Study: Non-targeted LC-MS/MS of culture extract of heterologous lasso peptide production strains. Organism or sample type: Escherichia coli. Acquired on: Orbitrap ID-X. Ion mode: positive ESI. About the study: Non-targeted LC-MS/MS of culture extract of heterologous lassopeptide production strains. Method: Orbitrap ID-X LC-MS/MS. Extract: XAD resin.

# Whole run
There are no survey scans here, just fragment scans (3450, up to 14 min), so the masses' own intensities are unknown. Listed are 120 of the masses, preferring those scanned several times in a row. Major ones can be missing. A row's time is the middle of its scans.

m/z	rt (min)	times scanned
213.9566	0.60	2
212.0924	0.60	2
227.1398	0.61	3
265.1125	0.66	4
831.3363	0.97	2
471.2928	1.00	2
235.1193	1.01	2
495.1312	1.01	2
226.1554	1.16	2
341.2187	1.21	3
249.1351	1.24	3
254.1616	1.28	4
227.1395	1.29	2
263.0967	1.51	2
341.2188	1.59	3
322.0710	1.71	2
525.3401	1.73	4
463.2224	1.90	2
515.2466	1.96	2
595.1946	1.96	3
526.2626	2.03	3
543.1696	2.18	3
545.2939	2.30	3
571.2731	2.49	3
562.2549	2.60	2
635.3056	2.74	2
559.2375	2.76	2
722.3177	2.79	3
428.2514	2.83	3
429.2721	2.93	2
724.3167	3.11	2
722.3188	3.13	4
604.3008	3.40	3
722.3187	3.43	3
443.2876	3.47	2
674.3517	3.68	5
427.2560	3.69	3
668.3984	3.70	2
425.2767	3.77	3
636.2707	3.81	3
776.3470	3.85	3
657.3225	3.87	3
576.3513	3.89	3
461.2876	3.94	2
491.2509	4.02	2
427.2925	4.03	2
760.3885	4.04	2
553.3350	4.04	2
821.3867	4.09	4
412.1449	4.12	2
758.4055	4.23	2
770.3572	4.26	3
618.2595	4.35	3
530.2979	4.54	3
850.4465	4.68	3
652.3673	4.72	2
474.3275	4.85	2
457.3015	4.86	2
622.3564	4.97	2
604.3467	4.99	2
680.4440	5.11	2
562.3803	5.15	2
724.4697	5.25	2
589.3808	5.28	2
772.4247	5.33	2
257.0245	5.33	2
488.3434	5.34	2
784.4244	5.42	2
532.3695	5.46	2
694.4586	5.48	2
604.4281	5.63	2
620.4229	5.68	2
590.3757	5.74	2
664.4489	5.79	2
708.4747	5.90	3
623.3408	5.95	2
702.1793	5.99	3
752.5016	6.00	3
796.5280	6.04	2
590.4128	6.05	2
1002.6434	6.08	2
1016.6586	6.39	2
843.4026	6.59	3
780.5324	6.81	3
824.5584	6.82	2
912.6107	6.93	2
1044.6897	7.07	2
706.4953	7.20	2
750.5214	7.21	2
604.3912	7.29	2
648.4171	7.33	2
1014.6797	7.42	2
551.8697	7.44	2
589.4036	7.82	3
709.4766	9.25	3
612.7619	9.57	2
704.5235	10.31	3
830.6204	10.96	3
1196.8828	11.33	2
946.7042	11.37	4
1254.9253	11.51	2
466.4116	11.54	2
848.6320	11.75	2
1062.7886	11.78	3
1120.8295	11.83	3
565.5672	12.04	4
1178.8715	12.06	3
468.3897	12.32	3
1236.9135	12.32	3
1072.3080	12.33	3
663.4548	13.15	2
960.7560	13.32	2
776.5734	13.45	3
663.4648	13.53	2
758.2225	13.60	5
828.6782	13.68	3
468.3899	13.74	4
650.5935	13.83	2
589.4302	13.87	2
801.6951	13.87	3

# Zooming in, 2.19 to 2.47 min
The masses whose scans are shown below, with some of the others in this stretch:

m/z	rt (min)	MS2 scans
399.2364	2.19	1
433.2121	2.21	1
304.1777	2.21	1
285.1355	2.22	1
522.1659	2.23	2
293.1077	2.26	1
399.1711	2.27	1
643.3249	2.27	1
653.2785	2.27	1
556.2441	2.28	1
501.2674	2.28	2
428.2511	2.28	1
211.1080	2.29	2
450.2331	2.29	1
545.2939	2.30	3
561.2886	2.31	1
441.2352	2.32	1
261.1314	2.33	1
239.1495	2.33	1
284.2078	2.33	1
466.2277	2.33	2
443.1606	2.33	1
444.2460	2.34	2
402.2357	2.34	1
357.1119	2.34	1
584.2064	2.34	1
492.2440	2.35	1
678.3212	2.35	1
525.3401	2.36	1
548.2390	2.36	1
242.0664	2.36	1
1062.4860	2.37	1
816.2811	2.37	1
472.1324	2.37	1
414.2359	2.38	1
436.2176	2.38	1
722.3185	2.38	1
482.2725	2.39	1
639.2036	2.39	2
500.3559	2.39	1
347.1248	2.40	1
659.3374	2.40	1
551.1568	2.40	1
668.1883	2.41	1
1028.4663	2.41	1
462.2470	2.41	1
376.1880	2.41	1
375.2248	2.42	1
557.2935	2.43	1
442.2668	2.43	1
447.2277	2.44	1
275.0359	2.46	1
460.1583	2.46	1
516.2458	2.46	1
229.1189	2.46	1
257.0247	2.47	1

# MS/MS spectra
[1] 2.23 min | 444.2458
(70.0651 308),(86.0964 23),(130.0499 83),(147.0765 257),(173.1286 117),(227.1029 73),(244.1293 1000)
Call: Likely formula C19H33N5O7 ([M+H]+, ion C19H34N5O7+). Estimated probability 0.96.
Fragment ions: 70.0651: C4H8N+; 130.0499: C5H8NO3+; 147.0765: C5H11N2O3+; 173.1286: C8H17N2O2+; 227.1029: C10H15N2O4+; 244.1293: C10H18N3O4+

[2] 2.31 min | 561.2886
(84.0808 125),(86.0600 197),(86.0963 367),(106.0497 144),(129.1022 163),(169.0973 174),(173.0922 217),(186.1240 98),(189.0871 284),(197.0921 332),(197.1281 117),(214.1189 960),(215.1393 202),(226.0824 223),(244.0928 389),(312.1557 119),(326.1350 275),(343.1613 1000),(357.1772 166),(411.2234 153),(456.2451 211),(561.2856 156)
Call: Likely formula C23H40N6O10 ([M+H]+, ion C23H41N6O10+). Estimated probability 0.95.
Chance of each structure for C23H40N6O10 [M+H]+: 15% CCC(C)C(NC(=O)C(CCC(=O)O)NC(=O)C(CC(N)=O)NC(=O)C(N)C(C)C)C(=O)NC(CO)C(=O)O (in silico); 85% not listed
Fragment ions: 84.0808: C5H10N+; 86.0600: C4H8NO+; 86.0963: C5H12N+; 106.0497: C3H8NO3+; 129.1022: C6H13N2O+; 169.0973: C8H13N2O2+; 173.0922: C7H13N2O3+; 186.1240: C8H16N3O2+; 189.0871: C7H13N2O4+; 197.0921: C9H13N2O3+; 197.1281: C10H17N2O2+; 214.1189: C9H16N3O3+; 215.1393: C10H19N2O3+; 226.0824: C9H12N3O4+; 244.0928: C9H14N3O5+; 312.1557: C14H22N3O5+; 326.1350: C14H20N3O6+; 456.2451: C20H34N5O7+; 561.2856: precursor

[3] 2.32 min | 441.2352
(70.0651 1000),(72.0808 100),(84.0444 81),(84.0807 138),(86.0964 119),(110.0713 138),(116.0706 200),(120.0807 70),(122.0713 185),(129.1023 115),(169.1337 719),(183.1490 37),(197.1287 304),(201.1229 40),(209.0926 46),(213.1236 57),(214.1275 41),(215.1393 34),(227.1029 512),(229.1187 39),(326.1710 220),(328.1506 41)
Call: Likely formula C20H32N4O7 ([M+H]+, ion C20H33N4O7+). Estimated probability 0.95.
Chance of each structure for C20H32N4O7 [M+H]+: 22% CC(C)C(NC(=O)C1CCCN1)C(=O)NC(CCC(=O)O)C(=O)N1CCCC1C(=O)O (in silico); 78% not listed
Fragment ions: 70.0651: C4H8N+; 72.0808: C4H10N+; 84.0444: C4H6NO+; 84.0807: C5H10N+; 86.0964: C5H12N+; 110.0713: C5H8N3+; 116.0706: C5H10NO2+; 120.0807: C8H10N+; 122.0713: C6H8N3+; 129.1023: C6H13N2O+; 169.1337: C9H17N2O+; 197.1287: C10H17N2O2+; 201.1229: C9H17N2O3+; 209.0926: C10H13N2O3+; 213.1236: C10H17N2O3+; 227.1029: C10H15N2O4+; 326.1710: C15H24N3O5+; 328.1506: C14H22N3O6+

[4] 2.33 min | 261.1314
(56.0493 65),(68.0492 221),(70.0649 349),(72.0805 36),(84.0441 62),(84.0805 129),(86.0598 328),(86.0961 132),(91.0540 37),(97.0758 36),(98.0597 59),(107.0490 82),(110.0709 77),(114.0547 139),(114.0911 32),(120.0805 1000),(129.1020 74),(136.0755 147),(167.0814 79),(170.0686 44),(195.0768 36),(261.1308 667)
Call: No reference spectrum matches. Ranked ion formulas (unconfirmed): C8H17N6O4+ 0.12. By mass alone: 120.0805 C8H10N+, 114.0547 C5H8NO2+, 110.0709 C5H8N3+, 86.0961 C5H12N+, 86.0598 C4H8NO+, 84.0805 C5H10N+, 84.0441 C4H6NO+, 70.0649 C4H8N+, 68.0492 C4H6N+, 56.0493 C3H6N+. Possible markers: 120.0805 (phenylalanine immonium), 70.0649 (proline immonium).

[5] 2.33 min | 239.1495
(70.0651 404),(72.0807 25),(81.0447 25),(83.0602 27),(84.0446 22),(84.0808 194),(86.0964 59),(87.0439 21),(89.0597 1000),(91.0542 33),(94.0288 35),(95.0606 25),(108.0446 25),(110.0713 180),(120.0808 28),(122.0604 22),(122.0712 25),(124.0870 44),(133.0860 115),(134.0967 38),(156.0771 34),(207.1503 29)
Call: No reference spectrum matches. No confident formula. By mass alone: 110.0713 C5H8N3+, 89.0597 C4H9O2+, 86.0964 C5H12N+, 84.0808 C5H10N+, 70.0651 C4H8N+. Possible markers: 110.0713 (histidine immonium), 89.0597 (polyethylene glycol unit), 84.0808 (lysine or pipecolate immonium).

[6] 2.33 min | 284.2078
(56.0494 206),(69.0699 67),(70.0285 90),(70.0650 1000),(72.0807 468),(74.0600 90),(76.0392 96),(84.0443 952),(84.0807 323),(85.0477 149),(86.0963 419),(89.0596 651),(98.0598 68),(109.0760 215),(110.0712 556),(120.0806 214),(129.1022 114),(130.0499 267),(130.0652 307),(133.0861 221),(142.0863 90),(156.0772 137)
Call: Tentative composition C12H30NO6+. A better scan would help confirm this. Estimated probability 0.78.
Fragment ions: 69.0699: C5H9+; 89.0596: C4H9O2+

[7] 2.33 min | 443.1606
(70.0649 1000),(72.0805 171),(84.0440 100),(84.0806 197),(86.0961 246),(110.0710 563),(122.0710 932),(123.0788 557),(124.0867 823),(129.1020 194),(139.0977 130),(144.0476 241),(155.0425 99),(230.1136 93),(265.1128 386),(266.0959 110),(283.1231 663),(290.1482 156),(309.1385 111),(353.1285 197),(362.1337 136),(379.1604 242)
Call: Likely formula C18H26N4O7S ([M+H]+, ion C18H27N4O7S+). Estimated probability 0.74.
Fragment ions: 70.0649: C4H8N+; 72.0805: C4H10N+; 84.0440: C4H6NO+; 84.0806: C5H10N+; 86.0961: C5H12N+; 110.0710: C5H8N3+; 122.0710: C6H8N3+; 123.0788: C6H9N3+•; 124.0867: C6H10N3+; 129.1020: C6H13N2O+; 139.0977: C6H11N4+; 144.0476: C6H10NOS+; 230.1136: C9H16N3O4+; 265.1128: C12H17N4OS+; 266.0959: C12H16N3O2S+; 283.1231: C12H19N4O2S+; 309.1385: C14H21N4O2S+; 353.1285: C15H21N4O4S+ (loss of C3H6O3); 362.1337: C17H20N3O6+; 379.1604: C17H23N4O6+ (loss of CH4OS)

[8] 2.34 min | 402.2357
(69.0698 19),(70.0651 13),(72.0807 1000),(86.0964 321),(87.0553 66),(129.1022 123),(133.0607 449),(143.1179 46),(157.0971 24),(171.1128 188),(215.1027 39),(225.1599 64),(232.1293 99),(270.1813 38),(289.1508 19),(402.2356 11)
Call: Likely formula C17H31N5O6 ([M+H]+, ion C17H32N5O6+). Estimated probability 1.00.
Chance of each structure for C17H31N5O6 [M+H]+: 10% CCC(C)C(N)C(=O)NCC(=O)NC(C(=O)NC(CC(N)=O)C(=O)O)C(C)C (in silico); 6% CC(C)CC(N)C(=O)NCC(=O)NC(C(=O)NC(CC(N)=O)C(=O)O)C(C)C (in silico); 84% not listed
Fragment ions: 72.0807: C4H10N+; 86.0964: C5H12N+; 87.0553: C3H7N2O+; 129.1022: C6H13N2O+; 133.0607: C4H9N2O3+; 143.1179: C7H15N2O+; 171.1128: C8H15N2O2+; 225.1599: C12H21N2O2+; 232.1293: C9H18N3O4+; 402.2356: precursor

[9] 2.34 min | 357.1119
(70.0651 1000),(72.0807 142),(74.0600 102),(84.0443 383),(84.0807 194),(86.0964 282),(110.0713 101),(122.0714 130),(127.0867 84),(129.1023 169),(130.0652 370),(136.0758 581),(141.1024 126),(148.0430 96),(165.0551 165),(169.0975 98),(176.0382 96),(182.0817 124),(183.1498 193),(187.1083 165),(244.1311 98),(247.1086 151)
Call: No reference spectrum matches. Ranked ion formulas (unconfirmed): C15H21N2O6S+ 0.70. Top candidate: [M+H]+ of C15H20N2O6S. Under C15H21N2O6S+: peaks explained: 247.1086 C13H15N2O3+, 187.1083 C8H15N2O3+, 182.0817 C9H12NO3+, 176.0382 C6H10NO3S+, 169.0975 C8H13N2O2+, 165.0551 C9H9O3+, 148.0430 C5H10NO2S+, 141.1024 C7H13N2O+, 136.0758 C8H10NO+, 130.0652 C9H8N+, 129.1023 C6H13N2O+, 127.0867 C6H11N2O+, 86.0964 C5H12N+, 84.0807 C5H10N+, 84.0443 C4H6NO+, 74.0600 C3H8NO+, 72.0807 C4H10N+, 70.0651 C4H8N+.

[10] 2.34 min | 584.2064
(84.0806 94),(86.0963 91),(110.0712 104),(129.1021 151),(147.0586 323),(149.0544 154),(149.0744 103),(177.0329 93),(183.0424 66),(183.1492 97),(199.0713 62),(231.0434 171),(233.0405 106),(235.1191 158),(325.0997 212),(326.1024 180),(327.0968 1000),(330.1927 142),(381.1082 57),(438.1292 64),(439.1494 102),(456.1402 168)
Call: Likely formula C21H37N5O10S2 ([M+H]+, ion C21H38N5O10S2+). A better scan would help confirm this. Estimated probability 0.86.
Chance of each structure for C21H37N5O10S2 [M+H]+: 16% CC(C)(CO)C(O)C(=O)NCCC(=O)NCCSSCC(NC(=O)CCC(N)C(=O)O)C(=O)NCC(=O)O (in silico); 84% not listed
Fragment ions: 84.0806: C5H10N+; 86.0963: C5H12N+; 110.0712: C5H8N3+; 129.1021: C6H13N2O+; 147.0586: C5H11N2OS+; 149.0744: C5H13N2OS+; 183.1492: C10H19N2O+; 199.0713: C8H11N2O4+; 327.0968: C9H19N4O7S+; 381.1082: C12H21N4O8S+; 438.1292: C14H24N5O9S+; 439.1494: C15H27N4O9S+; 456.1402: C14H26N5O10S+

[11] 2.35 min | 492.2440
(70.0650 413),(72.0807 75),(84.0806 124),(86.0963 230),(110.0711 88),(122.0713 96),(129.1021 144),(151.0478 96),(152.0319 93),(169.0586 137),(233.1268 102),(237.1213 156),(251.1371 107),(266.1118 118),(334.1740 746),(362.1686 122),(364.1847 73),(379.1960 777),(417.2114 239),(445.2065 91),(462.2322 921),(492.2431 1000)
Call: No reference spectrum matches. No confident formula. Precursor loses CH2O to 462.2322, C2H5NO2 to 417.2114. By mass alone: 129.1021 C6H13N2O+, 122.0713 C6H8N3+, 110.0711 C5H8N3+, 86.0963 C5H12N+, 84.0806 C5H10N+, 72.0807 C4H10N+, 70.0650 C4H8N+. Possible markers: 86.0963 (leucine or isoleucine immonium), 70.0650 (proline immonium).

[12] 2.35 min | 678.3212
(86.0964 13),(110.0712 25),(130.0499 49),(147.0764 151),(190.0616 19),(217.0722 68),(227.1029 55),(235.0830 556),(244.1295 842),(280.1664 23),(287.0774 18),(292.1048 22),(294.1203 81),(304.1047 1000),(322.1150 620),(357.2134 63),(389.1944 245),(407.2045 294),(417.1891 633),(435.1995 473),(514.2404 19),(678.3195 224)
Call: Tentative composition C29H44N9O10+. Estimated probability 0.85.
Fragment ions: 130.0499: C5H8NO3+; 147.0764: C5H11N2O3+; 217.0722: C10H9N4O2+; 227.1029: C10H15N2O4+; 235.0830: C10H11N4O3+; 244.1295: C10H18N3O4+; 678.3195: precursor

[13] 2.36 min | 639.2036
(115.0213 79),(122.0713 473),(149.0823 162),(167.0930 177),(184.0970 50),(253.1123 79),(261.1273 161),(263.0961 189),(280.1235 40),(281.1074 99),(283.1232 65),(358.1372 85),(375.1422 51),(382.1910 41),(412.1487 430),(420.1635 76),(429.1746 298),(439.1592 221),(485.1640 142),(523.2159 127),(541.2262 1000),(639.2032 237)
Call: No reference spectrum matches. No confident formula. Precursor loses H3PO4 to 541.2262. By mass alone: 149.0823 C7H9N4+, 122.0713 C6H8N3+.

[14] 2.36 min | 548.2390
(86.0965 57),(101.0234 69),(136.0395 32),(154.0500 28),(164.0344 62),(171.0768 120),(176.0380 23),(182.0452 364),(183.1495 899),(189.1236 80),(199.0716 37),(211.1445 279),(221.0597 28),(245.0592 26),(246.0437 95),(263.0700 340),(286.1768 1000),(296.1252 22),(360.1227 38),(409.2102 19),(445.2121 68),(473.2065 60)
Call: Tentative composition C22H38N5O9S+. Estimated probability 0.56.
Fragment ions: 86.0965: C5H12N+; 101.0234: C4H5O3+; 164.0344: C8H6NO3+; 171.0768: C7H11N2O3+; 182.0452: C8H8NO4+; 183.1495: C10H19N2O+; 189.1236: C8H17N2O3+; 211.1445: C11H19N2O2+; 286.1768: C13H24N3O4+; 445.2121: C19H33N4O6S+; 473.2065: C20H33N4O7S+ (loss of C2H5NO2)

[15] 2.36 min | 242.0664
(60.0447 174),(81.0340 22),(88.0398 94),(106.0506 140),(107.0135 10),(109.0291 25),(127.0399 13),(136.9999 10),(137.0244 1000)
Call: Tentatively N-(2,3-Dihydroxybenzoyl)-serine, O=C(NC(CO)C(=O)O)c1cccc(O)c1O (C10H11NO6, [M+H]+). Estimated probability 0.52. Class: Carboxylic acids and derivatives.
Chance of each structure for C10H11NO6 [M+H]+: 52% N-(2,3-Dihydroxybenzoyl)-serine, O=C(NC(CO)C(=O)O)c1cccc(O)c1O; 14% 2-[(2,4-dihydroxybenzoyl)amino]-3-hydroxypropanoic acid, O=C(NC(CO)C(=O)O)c1ccc(O)cc1O; 7% 2-[(2,6-dihydroxybenzoyl)amino]-3-hydroxypropanoic acid, O=C(NC(CO)C(=O)O)c1c(O)cccc1O; 27% not listed
Fragment ions: 60.0447: C2H6NO+; 88.0398: C3H6NO2+; 106.0506: C3H8NO3+; 137.0244: C7H5O3+

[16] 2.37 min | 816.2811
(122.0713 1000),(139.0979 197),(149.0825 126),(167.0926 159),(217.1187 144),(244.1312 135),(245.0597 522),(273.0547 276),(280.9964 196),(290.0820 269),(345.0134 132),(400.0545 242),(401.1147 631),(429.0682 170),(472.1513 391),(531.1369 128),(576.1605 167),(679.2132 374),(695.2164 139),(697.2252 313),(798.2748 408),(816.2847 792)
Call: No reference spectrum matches. No confident formula. By mass alone: 139.0979 C6H11N4+, 122.0713 C6H8N3+.

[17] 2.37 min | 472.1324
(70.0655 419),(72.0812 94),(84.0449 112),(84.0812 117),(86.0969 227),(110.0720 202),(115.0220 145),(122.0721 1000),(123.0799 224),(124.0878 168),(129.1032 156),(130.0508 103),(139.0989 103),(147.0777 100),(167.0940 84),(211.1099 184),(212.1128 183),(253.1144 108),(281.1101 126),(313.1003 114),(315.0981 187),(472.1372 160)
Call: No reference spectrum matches. No confident formula. By mass alone: 86.0969 C5H12N+, 84.0812 C5H10N+, 84.0449 C4H6NO+, 72.0812 C4H10N+, 70.0655 C4H8N+. Possible markers: 86.0969 (leucine or isoleucine immonium), 70.0655 (proline immonium).

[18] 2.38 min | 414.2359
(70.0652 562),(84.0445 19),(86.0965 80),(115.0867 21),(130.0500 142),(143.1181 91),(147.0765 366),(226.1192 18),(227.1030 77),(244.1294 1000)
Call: Likely formula C18H31N5O6 ([M+H]+, ion C18H32N5O6+). Estimated probability 1.00.
Chance of each structure for C18H31N5O6 [M+H]+: 6% CC(C)CC(NC(=O)CN)C(=O)N1CCCC1C(=O)NC(CCC(N)=O)C(=O)O (in silico); 5% CCC(C)C(NC(=O)CN)C(=O)N1CCCC1C(=O)NC(CCC(N)=O)C(=O)O (in silico); 89% not listed
Fragment ions: 70.0652: C4H8N+; 86.0965: C5H12N+; 130.0500: C5H8NO3+; 143.1181: C7H15N2O+; 147.0765: C5H11N2O3+; 227.1030: C10H15N2O4+; 244.1294: C10H18N3O4+

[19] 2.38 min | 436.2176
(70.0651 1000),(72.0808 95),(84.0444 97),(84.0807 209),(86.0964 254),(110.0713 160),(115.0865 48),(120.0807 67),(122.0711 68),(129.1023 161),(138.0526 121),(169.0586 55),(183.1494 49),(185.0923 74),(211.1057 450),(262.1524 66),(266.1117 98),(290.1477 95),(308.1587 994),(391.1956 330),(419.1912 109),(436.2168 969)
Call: Appears at about the same time as scan 18, and together they fit one molecule, C18H31N5O6, as [M+H]+ there and [M+Na]+ here. So this ion is probably C18H31N5NaO6+.
Fragment ions: 70.0651: C4H8N+; 72.0808: C4H10N+; 84.0444: C4H6NO+; 84.0807: C5H10N+; 86.0964: C5H12N+; 110.0713: C5H8N3+; 115.0865: C5H11N2O+; 120.0807: C8H10N+; 122.0711: C6H8N3+; 129.1023: C6H13N2O+; 138.0526: C5H9NNaO2+; 169.0586: C5H10N2NaO3+; 183.1494: C10H19N2O+; 185.0923: C8H13N2O3+; 211.1057: C8H16N2NaO3+; 262.1524: C12H21N3NaO2+; 266.1117: C10H17N3NaO4+; 290.1477: C13H21N3NaO3+; 308.1587: C13H23N3NaO4+; 391.1956: C17H28N4NaO5+ (loss of CH3NO); 419.1912: C18H28N4NaO6+ (loss of NH3); 436.2168: precursor

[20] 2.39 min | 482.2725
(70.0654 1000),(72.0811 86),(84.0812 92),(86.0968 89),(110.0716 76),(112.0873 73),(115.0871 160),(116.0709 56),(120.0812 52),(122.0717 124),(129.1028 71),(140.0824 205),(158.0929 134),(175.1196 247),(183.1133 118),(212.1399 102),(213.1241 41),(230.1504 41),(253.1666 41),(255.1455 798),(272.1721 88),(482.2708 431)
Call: Likely formula C21H35N7O6 ([M+H]+, ion C21H36N7O6+). Estimated probability 0.87.
Fragment ions: 70.0654: C4H8N+; 72.0811: C4H10N+; 84.0812: C5H10N+; 86.0968: C5H12N+; 110.0716: C5H8N3+; 112.0873: C5H10N3+; 115.0871: C5H11N2O+; 116.0709: C5H10NO2+; 120.0812: C8H10N+; 122.0717: C6H8N3+; 129.1028: C6H13N2O+; 140.0824: C6H10N3O+; 158.0929: C6H12N3O2+; 175.1196: C6H15N4O2+; 183.1133: C9H15N2O2+; 212.1399: C10H18N3O2+; 213.1241: C10H17N2O3+; 230.1504: C10H20N3O3+; 253.1666: C12H21N4O2+; 255.1455: C11H19N4O3+; 272.1721: C11H22N5O3+; 482.2708: precursor

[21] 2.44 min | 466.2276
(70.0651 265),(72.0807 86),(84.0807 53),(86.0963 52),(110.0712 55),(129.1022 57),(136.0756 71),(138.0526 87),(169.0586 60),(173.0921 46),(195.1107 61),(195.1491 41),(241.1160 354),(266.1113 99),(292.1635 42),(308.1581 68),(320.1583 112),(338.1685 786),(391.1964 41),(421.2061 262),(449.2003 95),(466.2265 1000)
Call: This mass peaks at the same time as that of scan 1, and together they fit one molecule, C19H33N5O7, as [M+H]+ there and [M+Na]+ here. So this ion is probably C19H33N5NaO7+.
Fragment ions: 70.0651: C4H8N+; 72.0807: C4H10N+; 84.0807: C5H10N+; 86.0963: C5H12N+; 110.0712: C5H8N3+; 129.1022: C6H13N2O+; 136.0756: C8H10NO+; 138.0526: C5H9NNaO2+; 169.0586: C5H10N2NaO3+; 173.0921: C7H13N2O3+; 195.1107: C8H16N2NaO2+; 195.1491: C11H19N2O+; 241.1160: C9H18N2NaO4+; 266.1113: C10H17N3NaO4+; 292.1635: C13H23N3NaO3+; 308.1581: C13H23N3NaO4+; 320.1583: C14H23N3NaO4+; 391.1964: C17H28N4NaO5+ (loss of C2H5NO2); 421.2061: C18H30N4NaO6+ (loss of CH3NO); 449.2003: C19H30N4NaO7+ (loss of NH3); 466.2265: precursor

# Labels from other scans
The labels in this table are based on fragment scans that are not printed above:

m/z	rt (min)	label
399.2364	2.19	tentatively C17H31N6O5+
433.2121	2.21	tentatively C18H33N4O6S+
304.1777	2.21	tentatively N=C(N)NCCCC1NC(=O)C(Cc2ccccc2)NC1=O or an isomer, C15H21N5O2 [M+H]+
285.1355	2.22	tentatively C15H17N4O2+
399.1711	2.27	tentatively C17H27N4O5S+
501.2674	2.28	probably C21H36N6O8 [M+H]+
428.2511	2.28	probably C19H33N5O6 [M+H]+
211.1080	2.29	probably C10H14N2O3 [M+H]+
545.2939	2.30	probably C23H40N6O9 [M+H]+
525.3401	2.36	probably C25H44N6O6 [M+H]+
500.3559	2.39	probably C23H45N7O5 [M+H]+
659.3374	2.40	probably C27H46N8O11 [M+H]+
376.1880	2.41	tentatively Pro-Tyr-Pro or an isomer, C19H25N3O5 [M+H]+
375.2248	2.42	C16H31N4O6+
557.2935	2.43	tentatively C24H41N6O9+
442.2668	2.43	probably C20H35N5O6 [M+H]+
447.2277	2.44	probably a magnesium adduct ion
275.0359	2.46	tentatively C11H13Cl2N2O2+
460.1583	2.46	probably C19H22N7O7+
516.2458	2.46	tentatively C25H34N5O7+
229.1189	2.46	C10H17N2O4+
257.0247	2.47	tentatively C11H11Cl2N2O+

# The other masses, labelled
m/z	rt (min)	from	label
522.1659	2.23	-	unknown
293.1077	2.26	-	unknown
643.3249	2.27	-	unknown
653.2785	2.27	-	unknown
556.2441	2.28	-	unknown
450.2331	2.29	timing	probably [M+Na]+ of the molecule that gives 428.2511 (C19H33N5O6)
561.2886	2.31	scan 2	probably C23H40N6O10 [M+H]+
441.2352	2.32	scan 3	probably C20H32N4O7 [M+H]+
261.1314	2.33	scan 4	unknown
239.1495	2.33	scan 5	unknown
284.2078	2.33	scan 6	tentatively C12H30NO6+
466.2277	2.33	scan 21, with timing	probably [M+Na]+ of the molecule that gives 444.2460 (C19H33N5O7)
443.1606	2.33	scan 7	probably C18H26N4O7S [M+H]+
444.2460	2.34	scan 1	probably C19H33N5O7 [M+H]+
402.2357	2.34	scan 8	probably C17H31N5O6 [M+H]+
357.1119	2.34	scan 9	unknown
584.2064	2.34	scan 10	probably C21H37N5O10S2 [M+H]+
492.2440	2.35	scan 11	unknown
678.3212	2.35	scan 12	tentatively C29H44N9O10+
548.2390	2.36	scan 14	tentatively C22H38N5O9S+
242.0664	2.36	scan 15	tentatively N-(2,3-Dihydroxybenzoyl)-serine, C10H11NO6 [M+H]+
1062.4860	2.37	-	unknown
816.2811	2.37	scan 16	unknown
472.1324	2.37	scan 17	unknown
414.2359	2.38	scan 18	probably C18H31N5O6 [M+H]+
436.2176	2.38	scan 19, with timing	probably [M+Na]+ of the molecule that gives 414.2359 (C18H31N5O6)
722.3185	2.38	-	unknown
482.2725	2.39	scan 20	probably C21H35N7O6 [M+H]+
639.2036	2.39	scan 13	unknown
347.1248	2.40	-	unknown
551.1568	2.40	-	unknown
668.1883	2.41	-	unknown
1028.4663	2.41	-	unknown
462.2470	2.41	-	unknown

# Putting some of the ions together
- At 2.28 min, 2 masses probably come from one molecule, C19H33N5O6: 428.2511 [M+H]+ and 450.2331 [M+Na]+.
- At 2.34 min, 2 masses probably come from one molecule, C19H33N5O7: 444.2460 [M+H]+ and 466.2277 [M+Na]+.
- At 2.38 min, 2 masses probably come from one molecule, C18H31N5O6: 414.2359 [M+H]+ and 436.2176 [M+Na]+.